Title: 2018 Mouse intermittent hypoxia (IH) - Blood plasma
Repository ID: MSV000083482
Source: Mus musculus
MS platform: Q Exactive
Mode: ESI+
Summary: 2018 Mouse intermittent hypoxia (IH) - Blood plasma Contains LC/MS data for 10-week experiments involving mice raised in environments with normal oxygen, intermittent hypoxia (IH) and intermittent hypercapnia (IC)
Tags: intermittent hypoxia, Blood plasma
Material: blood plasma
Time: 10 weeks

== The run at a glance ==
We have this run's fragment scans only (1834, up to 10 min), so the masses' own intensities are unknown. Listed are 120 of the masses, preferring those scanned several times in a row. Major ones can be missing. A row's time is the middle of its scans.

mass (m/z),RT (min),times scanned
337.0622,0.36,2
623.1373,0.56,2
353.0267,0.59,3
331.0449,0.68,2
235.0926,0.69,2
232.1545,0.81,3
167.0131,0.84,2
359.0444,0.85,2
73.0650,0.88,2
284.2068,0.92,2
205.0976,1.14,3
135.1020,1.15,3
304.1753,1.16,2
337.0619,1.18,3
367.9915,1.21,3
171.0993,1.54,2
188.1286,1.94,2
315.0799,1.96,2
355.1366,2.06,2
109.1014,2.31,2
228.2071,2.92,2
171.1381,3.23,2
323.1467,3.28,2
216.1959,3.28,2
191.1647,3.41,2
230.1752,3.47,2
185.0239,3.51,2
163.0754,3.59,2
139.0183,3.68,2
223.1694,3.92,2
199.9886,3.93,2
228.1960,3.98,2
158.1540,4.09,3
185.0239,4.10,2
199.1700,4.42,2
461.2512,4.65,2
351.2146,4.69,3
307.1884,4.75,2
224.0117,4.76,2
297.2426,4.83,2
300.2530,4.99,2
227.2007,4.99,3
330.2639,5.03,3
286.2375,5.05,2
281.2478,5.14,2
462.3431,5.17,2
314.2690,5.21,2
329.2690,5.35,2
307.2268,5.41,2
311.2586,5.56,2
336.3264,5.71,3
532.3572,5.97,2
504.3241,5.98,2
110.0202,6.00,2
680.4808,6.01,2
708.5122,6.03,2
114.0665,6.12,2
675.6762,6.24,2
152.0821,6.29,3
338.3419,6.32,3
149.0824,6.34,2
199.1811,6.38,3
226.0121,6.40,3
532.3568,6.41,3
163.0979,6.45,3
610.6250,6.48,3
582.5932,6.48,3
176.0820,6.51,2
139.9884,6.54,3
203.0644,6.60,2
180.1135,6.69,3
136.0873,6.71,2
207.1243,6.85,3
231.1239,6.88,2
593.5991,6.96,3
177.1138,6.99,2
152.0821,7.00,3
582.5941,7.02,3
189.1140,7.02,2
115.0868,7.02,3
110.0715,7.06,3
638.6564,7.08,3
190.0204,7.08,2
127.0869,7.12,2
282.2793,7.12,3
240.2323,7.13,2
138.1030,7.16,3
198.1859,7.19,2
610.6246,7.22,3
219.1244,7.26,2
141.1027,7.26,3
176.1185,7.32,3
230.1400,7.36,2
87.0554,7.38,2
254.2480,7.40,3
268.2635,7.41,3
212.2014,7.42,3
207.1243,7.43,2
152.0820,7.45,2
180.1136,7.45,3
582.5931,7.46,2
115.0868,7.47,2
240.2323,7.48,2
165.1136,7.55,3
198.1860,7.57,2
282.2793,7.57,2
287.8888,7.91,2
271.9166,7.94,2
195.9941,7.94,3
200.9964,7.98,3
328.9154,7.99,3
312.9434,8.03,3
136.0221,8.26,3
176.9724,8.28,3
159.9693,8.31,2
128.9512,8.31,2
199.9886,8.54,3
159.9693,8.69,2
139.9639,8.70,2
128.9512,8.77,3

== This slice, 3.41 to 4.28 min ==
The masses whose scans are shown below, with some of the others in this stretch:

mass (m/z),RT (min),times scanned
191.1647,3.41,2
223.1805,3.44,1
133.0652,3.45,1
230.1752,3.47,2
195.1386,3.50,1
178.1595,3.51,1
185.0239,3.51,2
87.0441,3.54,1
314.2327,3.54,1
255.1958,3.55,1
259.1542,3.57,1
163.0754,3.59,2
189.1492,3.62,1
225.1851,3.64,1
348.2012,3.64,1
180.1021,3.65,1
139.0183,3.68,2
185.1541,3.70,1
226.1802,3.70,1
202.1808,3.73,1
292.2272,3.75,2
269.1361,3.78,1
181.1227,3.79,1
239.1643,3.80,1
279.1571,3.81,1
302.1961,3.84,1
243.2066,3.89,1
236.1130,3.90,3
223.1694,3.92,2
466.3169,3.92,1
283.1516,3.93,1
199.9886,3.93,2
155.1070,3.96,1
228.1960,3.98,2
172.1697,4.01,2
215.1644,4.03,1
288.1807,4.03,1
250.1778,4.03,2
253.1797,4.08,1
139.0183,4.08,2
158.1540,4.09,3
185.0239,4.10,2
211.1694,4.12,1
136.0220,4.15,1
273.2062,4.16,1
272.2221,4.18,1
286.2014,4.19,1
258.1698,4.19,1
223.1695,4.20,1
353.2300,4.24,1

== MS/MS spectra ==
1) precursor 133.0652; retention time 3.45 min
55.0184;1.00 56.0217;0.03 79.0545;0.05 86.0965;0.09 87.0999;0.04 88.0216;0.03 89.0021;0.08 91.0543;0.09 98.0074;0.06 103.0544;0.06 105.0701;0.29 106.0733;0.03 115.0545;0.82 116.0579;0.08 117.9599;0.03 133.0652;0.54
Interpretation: Level 2: cinnamaldehyde | C9H8O | [M+H]+ | O=CC=Cc1ccccc1.
Peak assignments: m/z 55.0184 C3H3O+ | m/z 79.0545 C6H7+ (*c1ccccc1) | m/z 91.0543 C7H7+ benzyl/tropylium | m/z 103.0544 C8H7+ | m/z 105.0701 C8H9+ | m/z 115.0545 C9H7+ | m/z 133.0652 C9H9O+ precursor

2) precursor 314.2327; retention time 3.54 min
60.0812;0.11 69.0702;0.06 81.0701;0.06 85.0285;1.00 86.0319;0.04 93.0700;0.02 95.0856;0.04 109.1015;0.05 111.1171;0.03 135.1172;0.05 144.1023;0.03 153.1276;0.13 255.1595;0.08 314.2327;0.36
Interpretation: CAR 10:1, C17H31NO4, [M+H]+; acylcarnitine by its class-specific fragments.
Peak assignments: m/z 60.0812 C3H10N+ | m/z 69.0702 C5H9+ | m/z 81.0701 C6H9+ | m/z 85.0285 C4H5O2+ | m/z 95.0856 C7H11+ | m/z 109.1015 C8H13+ | m/z 135.1172 C10H15+ | m/z 153.1276 C10H17O+ | m/z 255.1595 C14H23O4+ | m/z 314.2327 C17H32NO4+ precursor

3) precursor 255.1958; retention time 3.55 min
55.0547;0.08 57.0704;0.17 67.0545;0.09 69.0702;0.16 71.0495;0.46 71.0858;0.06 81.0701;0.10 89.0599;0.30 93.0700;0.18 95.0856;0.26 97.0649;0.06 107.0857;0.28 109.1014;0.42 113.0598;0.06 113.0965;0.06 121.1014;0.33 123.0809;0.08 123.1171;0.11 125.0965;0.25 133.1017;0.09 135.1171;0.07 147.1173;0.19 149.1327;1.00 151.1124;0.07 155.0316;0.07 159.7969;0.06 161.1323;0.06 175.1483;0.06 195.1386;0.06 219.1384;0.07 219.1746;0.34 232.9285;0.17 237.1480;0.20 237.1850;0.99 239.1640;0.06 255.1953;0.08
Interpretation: Ion formula C15H27O3+; adduct and structure open.
Peak assignments: m/z 55.0547 C4H7+ | m/z 57.0704 C4H9+ | m/z 67.0545 C5H7+ | m/z 69.0702 C5H9+ | m/z 71.0495 C4H7O+ | m/z 71.0858 C5H11+ | m/z 81.0701 C6H9+ | m/z 93.0700 C7H9+ | m/z 95.0856 C7H11+ | m/z 97.0649 C6H9O+ | m/z 107.0857 C8H11+ | m/z 109.1014 C8H13+ | m/z 113.0598 C6H9O2+ | m/z 113.0965 C7H13O+ | m/z 121.1014 C9H13+ | m/z 123.0809 C8H11O+ | m/z 123.1171 C9H15+ | m/z 125.0965 C8H13O+ | m/z 133.1017 C10H13+ | m/z 135.1171 C10H15+ | m/z 149.1327 C11H17+ | m/z 151.1124 C10H15O+ | m/z 161.1323 C12H17+ | m/z 175.1483 C13H19+ | m/z 195.1386 C12H19O2+ | m/z 219.1746 C15H23O+ | m/z 237.1850 C15H25O2+ | m/z 239.1640 C14H23O3+ | m/z 255.1953 C15H27O3+ precursor

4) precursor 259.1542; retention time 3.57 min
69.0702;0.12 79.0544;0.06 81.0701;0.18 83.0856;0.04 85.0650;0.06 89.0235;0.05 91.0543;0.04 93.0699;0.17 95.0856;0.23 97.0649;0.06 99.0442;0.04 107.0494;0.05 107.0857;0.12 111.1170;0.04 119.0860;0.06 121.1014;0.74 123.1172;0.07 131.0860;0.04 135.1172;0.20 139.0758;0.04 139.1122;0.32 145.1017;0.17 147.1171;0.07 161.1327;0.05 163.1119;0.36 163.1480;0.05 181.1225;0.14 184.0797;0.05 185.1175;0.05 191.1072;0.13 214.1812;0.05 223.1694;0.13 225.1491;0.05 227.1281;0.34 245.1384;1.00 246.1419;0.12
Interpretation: Likely formula C13H22O5 ([M+H]+, ion C13H23O5+).
Peak assignments: m/z 69.0702 C5H9+ | m/z 79.0544 C6H7+ | m/z 81.0701 C6H9+ | m/z 83.0856 C6H11+ | m/z 85.0650 C5H9O+ | m/z 89.0235 C3H5O3+ | m/z 91.0543 C7H7+ | m/z 93.0699 C7H9+ | m/z 95.0856 C7H11+ | m/z 97.0649 C6H9O+ | m/z 99.0442 C5H7O2+ | m/z 107.0494 C7H7O+ | m/z 107.0857 C8H11+ | m/z 111.1170 C8H15+ | m/z 119.0860 C9H11+ | m/z 121.1014 C9H13+ | m/z 123.1172 C9H15+ | m/z 131.0860 C10H11+ | m/z 135.1172 C10H15+ | m/z 139.0758 C8H11O2+ | m/z 139.1122 C9H15O+ | m/z 145.1017 C11H13+ | m/z 147.1171 C11H15+ | m/z 161.1327 C12H17+ | m/z 163.1119 C11H15O+ | m/z 163.1480 C12H19+ | m/z 181.1225 C11H17O2+ | m/z 185.1175 C10H17O3+ | m/z 191.1072 C12H15O2+ | m/z 227.1281 C12H19O4+ | m/z 245.1384 C12H21O5+

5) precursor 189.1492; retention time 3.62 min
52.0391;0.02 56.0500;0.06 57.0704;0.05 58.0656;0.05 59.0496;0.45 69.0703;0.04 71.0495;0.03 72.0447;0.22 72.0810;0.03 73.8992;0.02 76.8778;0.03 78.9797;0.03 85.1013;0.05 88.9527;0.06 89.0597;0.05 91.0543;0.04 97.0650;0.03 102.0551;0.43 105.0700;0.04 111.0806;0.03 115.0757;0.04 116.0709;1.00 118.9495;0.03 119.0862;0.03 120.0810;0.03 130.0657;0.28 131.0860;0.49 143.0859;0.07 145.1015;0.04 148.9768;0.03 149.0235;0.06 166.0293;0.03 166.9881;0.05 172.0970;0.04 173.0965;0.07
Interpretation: Best ion formula, uncertain: C10H21O3+. The call may need more than this one scan. Some main peaks are unassigned, so the spectrum may be mixed.

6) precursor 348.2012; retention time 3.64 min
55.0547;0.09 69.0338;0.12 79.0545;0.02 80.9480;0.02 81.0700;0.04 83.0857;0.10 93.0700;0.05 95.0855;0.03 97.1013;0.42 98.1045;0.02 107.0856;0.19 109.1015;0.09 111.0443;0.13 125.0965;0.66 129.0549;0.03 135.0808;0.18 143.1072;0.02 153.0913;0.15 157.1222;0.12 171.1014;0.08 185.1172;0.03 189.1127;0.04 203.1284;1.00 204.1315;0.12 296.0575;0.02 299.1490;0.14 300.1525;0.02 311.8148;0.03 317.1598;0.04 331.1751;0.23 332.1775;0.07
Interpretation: Likely formula C16H26O7 ([M+NH4]+, ion C16H30NO7+).
Peak assignments: m/z 55.0547 C4H7+ | m/z 69.0338 C4H5O+ | m/z 81.0700 C6H9+ | m/z 83.0857 C6H11+ | m/z 93.0700 C7H9+ | m/z 97.1013 C7H13+ | m/z 107.0856 C8H11+ | m/z 109.1015 C8H13+ | m/z 111.0443 C6H7O2+ | m/z 125.0965 C8H13O+ | m/z 135.0808 C9H11O+ | m/z 153.0913 C9H13O2+ | m/z 157.1222 C9H17O2+ | m/z 171.1014 C9H15O3+ | m/z 189.1127 C9H17O4+ | m/z 203.1284 C10H19O4+ | m/z 299.1490 C15H23O6+ | m/z 317.1598 C15H25O7+ | m/z 331.1751 C16H27O7+
Ranked candidates for C16H26O7 [M+NH4]+: 12% COC(=O)CCCCCCCC(=O)OC1COC2C(O)COC12 (in silico) | 88% not listed

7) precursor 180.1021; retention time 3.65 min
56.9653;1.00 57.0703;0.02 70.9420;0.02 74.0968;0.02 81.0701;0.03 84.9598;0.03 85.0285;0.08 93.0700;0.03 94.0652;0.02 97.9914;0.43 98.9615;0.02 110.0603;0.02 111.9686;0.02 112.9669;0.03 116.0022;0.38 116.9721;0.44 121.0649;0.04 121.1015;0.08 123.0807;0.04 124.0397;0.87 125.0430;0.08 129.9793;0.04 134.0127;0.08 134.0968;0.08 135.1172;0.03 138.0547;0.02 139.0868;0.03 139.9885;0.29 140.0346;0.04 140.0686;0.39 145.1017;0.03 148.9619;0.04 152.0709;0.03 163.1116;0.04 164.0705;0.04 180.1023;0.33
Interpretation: Likely formula C10H13NO2 ([M+H]+, ion C10H14NO2+). Some main peaks are unassigned, so the spectrum may be mixed.

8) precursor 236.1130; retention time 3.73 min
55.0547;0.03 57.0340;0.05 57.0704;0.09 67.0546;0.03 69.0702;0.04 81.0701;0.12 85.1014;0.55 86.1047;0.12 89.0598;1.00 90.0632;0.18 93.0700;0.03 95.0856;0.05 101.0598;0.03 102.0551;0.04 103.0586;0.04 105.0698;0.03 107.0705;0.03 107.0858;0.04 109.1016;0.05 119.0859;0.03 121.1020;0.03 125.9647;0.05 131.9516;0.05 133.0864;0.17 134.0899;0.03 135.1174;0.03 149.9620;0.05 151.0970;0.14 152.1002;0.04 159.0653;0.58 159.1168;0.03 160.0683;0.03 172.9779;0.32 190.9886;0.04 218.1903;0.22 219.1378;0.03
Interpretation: [M+NH4]+ of C9H14O6; best candidate, uncertain: triacetin, CC(=O)OCC(COC(C)=O)OC(C)=O.
Peak assignments: m/z 57.0340 C3H5O+ | m/z 57.0704 C4H9+ | m/z 69.0702 C5H9+ | m/z 81.0701 C6H9+ | m/z 85.1014 C6H13+ | m/z 89.0598 C4H9O2+ | m/z 95.0856 C7H11+ | m/z 109.1016 C8H13+ | m/z 133.0864 C6H13O3+ | m/z 151.0970 C6H15O4+ | m/z 159.0653 C7H11O4+
Ranked candidates for C9H14O6 [M+NH4]+: 51% triacetin, CC(=O)OCC(COC(C)=O)OC(C)=O | 5% 1,1-diacetyloxypropan-2-yl acetate, CC(=O)OC(C)C(OC(C)=O)OC(C)=O | 4% [1-acetyloxy-3-(2-oxoethoxy)propyl] acetate, CC(=O)OC(CCOCC=O)OC(C)=O | 40% not listed

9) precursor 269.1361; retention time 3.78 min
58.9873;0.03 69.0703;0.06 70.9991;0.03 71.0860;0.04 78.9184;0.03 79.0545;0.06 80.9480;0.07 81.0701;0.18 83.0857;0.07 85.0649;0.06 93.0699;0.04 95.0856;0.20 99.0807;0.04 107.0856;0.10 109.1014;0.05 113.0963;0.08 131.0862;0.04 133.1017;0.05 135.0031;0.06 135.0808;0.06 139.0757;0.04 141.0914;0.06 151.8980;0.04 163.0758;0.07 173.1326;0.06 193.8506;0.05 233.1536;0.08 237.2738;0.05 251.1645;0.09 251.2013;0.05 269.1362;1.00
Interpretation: Ion formula C12H22NaO5+; adduct and structure open. Another ion of the same compound would help confirm this.
Peak assignments: m/z 69.0703 C5H9+ | m/z 71.0860 C5H11+ | m/z 79.0545 C6H7+ | m/z 81.0701 C6H9+ | m/z 83.0857 C6H11+ | m/z 85.0649 C5H9O+ | m/z 93.0699 C7H9+ | m/z 95.0856 C7H11+ | m/z 99.0807 C6H11O+ | m/z 107.0856 C8H11+ | m/z 109.1014 C8H13+ | m/z 113.0963 C7H13O+ | m/z 131.0862 C10H11+ | m/z 133.1017 C10H13+ | m/z 135.0808 C9H11O+ | m/z 139.0757 C8H11O2+ | m/z 141.0914 C8H13O2+ | m/z 163.0758 C10H11O2+ | m/z 269.1362 C12H22NaO5+ precursor

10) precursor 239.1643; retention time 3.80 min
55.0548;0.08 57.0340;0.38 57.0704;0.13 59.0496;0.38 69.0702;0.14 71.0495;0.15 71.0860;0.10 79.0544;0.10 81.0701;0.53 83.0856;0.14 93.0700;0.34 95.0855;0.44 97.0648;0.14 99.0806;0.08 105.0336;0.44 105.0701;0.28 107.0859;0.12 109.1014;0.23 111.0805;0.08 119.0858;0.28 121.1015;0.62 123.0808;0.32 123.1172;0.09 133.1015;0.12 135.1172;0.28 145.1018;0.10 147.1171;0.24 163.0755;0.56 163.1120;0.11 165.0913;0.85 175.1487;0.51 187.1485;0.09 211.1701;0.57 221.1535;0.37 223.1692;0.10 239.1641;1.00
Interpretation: Ion formula C14H23O3+; adduct and structure open.
Peak assignments: m/z 55.0548 C4H7+ | m/z 57.0340 C3H5O+ | m/z 57.0704 C4H9+ | m/z 59.0496 C3H7O+ | m/z 69.0702 C5H9+ | m/z 71.0495 C4H7O+ | m/z 71.0860 C5H11+ | m/z 79.0544 C6H7+ | m/z 81.0701 C6H9+ | m/z 83.0856 C6H11+ | m/z 93.0700 C7H9+ | m/z 95.0855 C7H11+ | m/z 97.0648 C6H9O+ | m/z 99.0806 C6H11O+ | m/z 105.0336 C7H5O+ | m/z 105.0701 C8H9+ | m/z 107.0859 C8H11+ | m/z 109.1014 C8H13+ | m/z 111.0805 C7H11O+ | m/z 119.0858 C9H11+ | m/z 121.1015 C9H13+ | m/z 123.0808 C8H11O+ | m/z 123.1172 C9H15+ | m/z 133.1015 C10H13+ | m/z 135.1172 C10H15+ | m/z 145.1018 C11H13+ | m/z 147.1171 C11H15+ | m/z 163.1120 C11H15O+ | m/z 165.0913 C10H13O2+ | m/z 175.1487 C13H19+ | m/z 211.1701 C13H23O2+ | m/z 221.1535 C14H21O2+ | m/z 239.1641 C14H23O3+ precursor

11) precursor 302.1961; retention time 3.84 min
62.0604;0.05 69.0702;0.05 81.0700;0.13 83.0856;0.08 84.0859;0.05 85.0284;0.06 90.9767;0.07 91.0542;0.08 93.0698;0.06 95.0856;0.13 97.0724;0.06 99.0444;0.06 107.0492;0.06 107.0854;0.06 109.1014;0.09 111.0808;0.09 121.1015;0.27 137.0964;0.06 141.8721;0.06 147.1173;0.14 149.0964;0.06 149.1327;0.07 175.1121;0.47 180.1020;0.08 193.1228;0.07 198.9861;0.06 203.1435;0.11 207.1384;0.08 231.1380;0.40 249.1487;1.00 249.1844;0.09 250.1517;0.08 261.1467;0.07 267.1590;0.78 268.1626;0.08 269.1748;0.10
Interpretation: Likely formula C15H24O5 ([M+NH4]+, ion C15H28NO5+).
Peak assignments: m/z 69.0702 C5H9+ | m/z 81.0700 C6H9+ | m/z 83.0856 C6H11+ | m/z 85.0284 C4H5O2+ | m/z 91.0542 C7H7+ | m/z 93.0698 C7H9+ | m/z 95.0856 C7H11+ | m/z 99.0444 C5H7O2+ | m/z 107.0492 C7H7O+ | m/z 107.0854 C8H11+ | m/z 109.1014 C8H13+ | m/z 111.0808 C7H11O+ | m/z 121.1015 C9H13+ | m/z 137.0964 C9H13O+ | m/z 147.1173 C11H15+ | m/z 149.0964 C10H13O+ | m/z 149.1327 C11H17+ | m/z 175.1121 C12H15O+ | m/z 193.1228 C12H17O2+ | m/z 203.1435 C14H19O+ | m/z 207.1384 C13H19O2+ | m/z 231.1380 C15H19O2+ | m/z 249.1487 C15H21O3+ | m/z 267.1590 C15H23O4+

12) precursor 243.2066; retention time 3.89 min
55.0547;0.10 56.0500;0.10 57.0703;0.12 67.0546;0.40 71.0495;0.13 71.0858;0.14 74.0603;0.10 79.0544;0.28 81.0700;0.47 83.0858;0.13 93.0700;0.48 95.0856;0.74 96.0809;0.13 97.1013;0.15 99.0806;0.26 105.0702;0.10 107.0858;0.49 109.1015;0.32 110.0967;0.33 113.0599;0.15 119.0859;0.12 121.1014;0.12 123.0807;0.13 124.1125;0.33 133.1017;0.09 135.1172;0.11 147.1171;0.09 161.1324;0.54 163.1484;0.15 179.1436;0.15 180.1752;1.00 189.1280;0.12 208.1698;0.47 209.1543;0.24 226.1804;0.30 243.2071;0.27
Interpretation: Ion formula C13H27N2O2+; adduct and structure open.
Peak assignments: m/z 55.0547 C4H7+ | m/z 56.0500 C3H6N+ | m/z 57.0703 C4H9+ | m/z 67.0546 C5H7+ | m/z 71.0495 C4H7O+ | m/z 71.0858 C5H11+ | m/z 74.0603 C3H8NO+ | m/z 79.0544 C6H7+ | m/z 81.0700 C6H9+ | m/z 83.0858 C6H11+ | m/z 93.0700 C7H9+ | m/z 95.0856 C7H11+ | m/z 96.0809 C6H10N+ | m/z 97.1013 C7H13+ | m/z 99.0806 C6H11O+ | m/z 105.0702 C8H9+ | m/z 107.0858 C8H11+ | m/z 109.1015 C8H13+ | m/z 110.0967 C7H12N+ | m/z 113.0599 C6H9O2+ | m/z 119.0859 C9H11+ | m/z 121.1014 C9H13+ | m/z 123.0807 C8H11O+ | m/z 124.1125 C8H14N+ | m/z 133.1017 C10H13+ | m/z 135.1172 C10H15+ | m/z 147.1171 C11H15+ | m/z 161.1324 C12H17+ | m/z 163.1484 C12H19+ | m/z 179.1436 C12H19O+ | m/z 180.1752 C12H22N+ | m/z 208.1698 C13H22NO+ | m/z 226.1804 C13H24NO2+ | m/z 243.2071 C13H27N2O2+ precursor
Ranked candidates for C13H23NO2 [M+NH4]+: 32% 12-cyanododecanoic acid, N#CCCCCCCCCCCCC(=O)O | 68% not listed

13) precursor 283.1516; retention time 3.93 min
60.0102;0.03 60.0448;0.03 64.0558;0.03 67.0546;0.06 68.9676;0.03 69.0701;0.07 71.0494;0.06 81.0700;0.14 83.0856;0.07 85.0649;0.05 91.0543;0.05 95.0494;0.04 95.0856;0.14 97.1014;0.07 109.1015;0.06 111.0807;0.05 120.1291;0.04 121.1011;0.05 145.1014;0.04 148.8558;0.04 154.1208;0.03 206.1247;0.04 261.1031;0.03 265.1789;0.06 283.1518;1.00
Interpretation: Ion formula C13H24NaO5+; adduct and structure open. Another ion of the same compound would help confirm this.
Peak assignments: m/z 67.0546 C5H7+ | m/z 69.0701 C5H9+ | m/z 71.0494 C4H7O+ | m/z 81.0700 C6H9+ | m/z 83.0856 C6H11+ | m/z 85.0649 C5H9O+ | m/z 91.0543 C7H7+ | m/z 95.0494 C6H7O+ | m/z 95.0856 C7H11+ | m/z 97.1014 C7H13+ | m/z 109.1015 C8H13+ | m/z 111.0807 C7H11O+ | m/z 121.1011 C9H13+ | m/z 145.1014 C11H13+ | m/z 283.1518 C13H24NaO5+ precursor

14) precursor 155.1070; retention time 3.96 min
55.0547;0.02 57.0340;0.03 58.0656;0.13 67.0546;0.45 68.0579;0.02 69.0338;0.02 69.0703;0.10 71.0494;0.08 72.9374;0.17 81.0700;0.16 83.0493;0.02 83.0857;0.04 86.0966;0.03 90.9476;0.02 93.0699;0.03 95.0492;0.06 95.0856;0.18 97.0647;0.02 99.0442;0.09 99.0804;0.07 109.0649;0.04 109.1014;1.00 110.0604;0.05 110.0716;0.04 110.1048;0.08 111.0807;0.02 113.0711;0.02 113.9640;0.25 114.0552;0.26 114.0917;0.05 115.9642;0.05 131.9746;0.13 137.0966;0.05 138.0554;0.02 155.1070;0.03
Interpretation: Likely formula C9H14O2 ([M+H]+, ion C9H15O2+).
Peak assignments: m/z 67.0546 C5H7+ | m/z 69.0703 C5H9+ | m/z 71.0494 C4H7O+ | m/z 81.0700 C6H9+ | m/z 83.0857 C6H11+ | m/z 95.0492 C6H7O+ | m/z 95.0856 C7H11+ | m/z 99.0442 C5H7O2+ | m/z 99.0804 C6H11O+ | m/z 109.0649 C7H9O+ | m/z 109.1014 C8H13+ | m/z 137.0966 C9H13O+ | m/z 155.1070 C9H15O2+ precursor

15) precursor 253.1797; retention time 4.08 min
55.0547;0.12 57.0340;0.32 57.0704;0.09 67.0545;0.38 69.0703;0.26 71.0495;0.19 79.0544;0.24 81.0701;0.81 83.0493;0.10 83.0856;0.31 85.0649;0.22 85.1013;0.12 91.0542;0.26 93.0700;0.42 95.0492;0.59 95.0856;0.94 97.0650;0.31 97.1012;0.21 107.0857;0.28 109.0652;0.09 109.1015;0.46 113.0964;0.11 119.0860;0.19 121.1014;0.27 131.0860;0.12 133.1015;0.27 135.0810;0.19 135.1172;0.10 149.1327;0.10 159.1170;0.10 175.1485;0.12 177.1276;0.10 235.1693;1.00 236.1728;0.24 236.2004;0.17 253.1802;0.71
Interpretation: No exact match. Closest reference: FA 18:3;O ([M+H]+ 295.2268), shifted by -42.0470 (-C3H6). Formula C15H24O3, [M+H]+. The formula is firmer than the structure.
Peak assignments: m/z 55.0547 C4H7+ | m/z 57.0340 C3H5O+ | m/z 57.0704 C4H9+ | m/z 67.0545 C5H7+ | m/z 69.0703 C5H9+ | m/z 71.0495 C4H7O+ | m/z 79.0544 C6H7+ | m/z 81.0701 C6H9+ | m/z 83.0493 C5H7O+ | m/z 83.0856 C6H11+ | m/z 85.1013 C6H13+ | m/z 91.0542 C7H7+ | m/z 93.0700 C7H9+ | m/z 95.0492 C6H7O+ | m/z 95.0856 C7H11+ | m/z 97.0650 C6H9O+ | m/z 97.1012 C7H13+ | m/z 107.0857 C8H11+ | m/z 109.0652 C7H9O+ | m/z 109.1015 C8H13+ | m/z 113.0964 C7H13O+ | m/z 119.0860 C9H11+ | m/z 121.1014 C9H13+ | m/z 131.0860 C10H11+ | m/z 133.1015 C10H13+ | m/z 135.1172 C10H15+ | m/z 149.1327 C11H17+ | m/z 159.1170 C12H15+ | m/z 235.1693 C15H23O2+ | m/z 253.1802 C15H25O3+ precursor

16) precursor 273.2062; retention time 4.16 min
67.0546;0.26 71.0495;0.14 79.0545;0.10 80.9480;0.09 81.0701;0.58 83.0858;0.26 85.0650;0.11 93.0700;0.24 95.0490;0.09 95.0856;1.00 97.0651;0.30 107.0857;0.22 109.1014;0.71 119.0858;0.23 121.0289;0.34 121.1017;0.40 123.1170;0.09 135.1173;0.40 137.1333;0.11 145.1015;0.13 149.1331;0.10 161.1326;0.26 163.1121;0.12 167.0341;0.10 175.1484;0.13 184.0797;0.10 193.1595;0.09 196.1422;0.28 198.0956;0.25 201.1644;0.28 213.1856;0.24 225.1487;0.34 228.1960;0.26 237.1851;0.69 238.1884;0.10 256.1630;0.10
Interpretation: Ion formula C15H29O4+; adduct and structure open. Another ion of the same compound would help confirm this.
Peak assignments: m/z 67.0546 C5H7+ | m/z 71.0495 C4H7O+ | m/z 79.0545 C6H7+ | m/z 81.0701 C6H9+ | m/z 83.0858 C6H11+ | m/z 85.0650 C5H9O+ | m/z 93.0700 C7H9+ | m/z 95.0490 C6H7O+ | m/z 95.0856 C7H11+ | m/z 97.0651 C6H9O+ | m/z 107.0857 C8H11+ | m/z 109.1014 C8H13+ | m/z 119.0858 C9H11+ | m/z 121.1017 C9H13+ | m/z 123.1170 C9H15+ | m/z 135.1173 C10H15+ | m/z 137.1333 C10H17+ | m/z 145.1015 C11H13+ | m/z 149.1331 C11H17+ | m/z 161.1326 C12H17+ | m/z 175.1484 C13H19+ | m/z 193.1595 C13H21O+ | m/z 201.1644 C15H21+ | m/z 213.1856 C13H25O2+ | m/z 225.1487 C13H21O3+ | m/z 237.1851 C15H25O2+

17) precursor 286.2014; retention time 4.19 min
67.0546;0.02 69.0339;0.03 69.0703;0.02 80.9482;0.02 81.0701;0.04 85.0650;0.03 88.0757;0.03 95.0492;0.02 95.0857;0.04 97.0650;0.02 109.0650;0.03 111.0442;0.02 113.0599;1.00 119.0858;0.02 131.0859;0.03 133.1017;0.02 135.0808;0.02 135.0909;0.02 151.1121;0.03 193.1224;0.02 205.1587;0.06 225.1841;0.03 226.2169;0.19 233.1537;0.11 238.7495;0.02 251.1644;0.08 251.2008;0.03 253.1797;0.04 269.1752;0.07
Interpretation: Ion formula C15H28NO4+; adduct and structure open.
Peak assignments: m/z 81.0701 C6H9+ | m/z 113.0599 C6H9O2+ | m/z 205.1587 C14H21O+ | m/z 233.1537 C15H21O2+ | m/z 251.1644 C15H23O3+ | m/z 269.1752 C15H25O4+

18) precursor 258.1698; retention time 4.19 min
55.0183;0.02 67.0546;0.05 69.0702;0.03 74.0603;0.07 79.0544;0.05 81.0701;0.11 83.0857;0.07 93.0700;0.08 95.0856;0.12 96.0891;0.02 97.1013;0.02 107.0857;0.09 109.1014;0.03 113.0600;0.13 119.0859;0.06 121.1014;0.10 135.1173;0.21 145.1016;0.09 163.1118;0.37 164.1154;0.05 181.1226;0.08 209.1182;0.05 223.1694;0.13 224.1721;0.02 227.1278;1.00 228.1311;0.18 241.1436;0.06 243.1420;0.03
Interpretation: Likely formula C13H20O4 ([M+NH4]+, ion C13H24NO4+).
Peak assignments: m/z 67.0546 C5H7+ | m/z 79.0544 C6H7+ | m/z 81.0701 C6H9+ | m/z 83.0857 C6H11+ | m/z 93.0700 C7H9+ | m/z 95.0856 C7H11+ | m/z 107.0857 C8H11+ | m/z 113.0600 C6H9O2+ | m/z 119.0859 C9H11+ | m/z 121.1014 C9H13+ | m/z 135.1173 C10H15+ | m/z 145.1016 C11H13+ | m/z 163.1118 C11H15O+ | m/z 181.1226 C11H17O2+ | m/z 209.1182 C12H17O3+ | m/z 227.1278 C12H19O4+ | m/z 241.1436 C13H21O4+

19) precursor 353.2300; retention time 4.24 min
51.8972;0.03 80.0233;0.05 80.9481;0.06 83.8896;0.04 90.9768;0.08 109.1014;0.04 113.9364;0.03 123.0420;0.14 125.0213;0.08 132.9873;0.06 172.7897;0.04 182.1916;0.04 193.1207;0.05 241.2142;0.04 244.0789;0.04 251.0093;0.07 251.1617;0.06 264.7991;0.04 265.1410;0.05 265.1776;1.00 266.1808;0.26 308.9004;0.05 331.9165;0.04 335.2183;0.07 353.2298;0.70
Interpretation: Likely formula C18H34O5 ([M+Na]+, ion C18H34NaO5+).
Peak assignments: m/z 109.1014 C8H13+ | m/z 123.0420 C5H8NaO2+ | m/z 125.0213 C4H6NaO3+ | m/z 193.1207 C10H18NaO2+ | m/z 251.1617 C13H24NaO3+ | m/z 265.1410 C13H22NaO4+ | m/z 265.1776 C14H26NaO3+ | m/z 353.2298 C18H34NaO5+ precursor

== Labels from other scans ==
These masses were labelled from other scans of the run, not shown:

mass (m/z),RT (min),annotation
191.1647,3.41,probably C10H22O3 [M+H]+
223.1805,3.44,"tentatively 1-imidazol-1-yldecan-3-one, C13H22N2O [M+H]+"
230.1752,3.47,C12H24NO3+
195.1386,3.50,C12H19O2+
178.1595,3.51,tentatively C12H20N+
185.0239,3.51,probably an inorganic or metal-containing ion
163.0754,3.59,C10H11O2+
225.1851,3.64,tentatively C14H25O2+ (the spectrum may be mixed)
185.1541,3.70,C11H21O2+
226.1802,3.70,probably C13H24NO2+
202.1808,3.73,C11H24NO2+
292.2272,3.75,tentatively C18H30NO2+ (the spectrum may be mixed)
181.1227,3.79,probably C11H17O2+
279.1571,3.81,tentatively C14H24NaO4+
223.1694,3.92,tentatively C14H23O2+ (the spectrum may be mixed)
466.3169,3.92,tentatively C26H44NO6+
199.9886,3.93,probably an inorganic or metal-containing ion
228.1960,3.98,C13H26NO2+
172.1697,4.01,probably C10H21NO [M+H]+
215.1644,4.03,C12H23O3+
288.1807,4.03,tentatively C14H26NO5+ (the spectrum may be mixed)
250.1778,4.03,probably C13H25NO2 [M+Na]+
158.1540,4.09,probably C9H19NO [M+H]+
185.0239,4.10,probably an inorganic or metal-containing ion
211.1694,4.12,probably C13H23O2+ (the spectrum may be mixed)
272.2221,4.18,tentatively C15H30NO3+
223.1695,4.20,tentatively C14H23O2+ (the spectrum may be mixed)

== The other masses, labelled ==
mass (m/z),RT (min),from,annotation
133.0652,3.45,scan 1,"putatively cinnamaldehyde, C9H8O [M+H]+"
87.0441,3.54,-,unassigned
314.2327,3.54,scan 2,"CAR 10:1, C17H31NO4 [M+H]+"
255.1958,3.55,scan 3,C15H27O3+
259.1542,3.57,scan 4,probably C13H22O5 [M+H]+
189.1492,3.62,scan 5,tentatively C10H21O3+ (the spectrum may be mixed)
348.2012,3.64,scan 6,probably C16H26O7 [M+NH4]+
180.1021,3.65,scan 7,probably C10H13NO2 [M+H]+ (the spectrum may be mixed)
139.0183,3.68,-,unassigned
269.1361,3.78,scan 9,probably C12H22NaO5+
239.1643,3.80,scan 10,C14H23O3+
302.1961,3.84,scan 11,probably C15H24O5 [M+NH4]+
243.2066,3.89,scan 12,C13H27N2O2+
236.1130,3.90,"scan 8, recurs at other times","tentatively triacetin, C9H14O6 [M+NH4]+ (perhaps background, or a peak's tail)"
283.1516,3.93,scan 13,probably C13H24NaO5+
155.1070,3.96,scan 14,probably C9H14O2 [M+H]+
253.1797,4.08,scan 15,probably C15H24O3 [M+H]+
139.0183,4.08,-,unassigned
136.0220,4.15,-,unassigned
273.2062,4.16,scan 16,probably C15H29O4+
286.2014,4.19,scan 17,C15H28NO4+
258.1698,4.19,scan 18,probably C13H20O4 [M+NH4]+
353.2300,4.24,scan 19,probably C18H34O5 [M+Na]+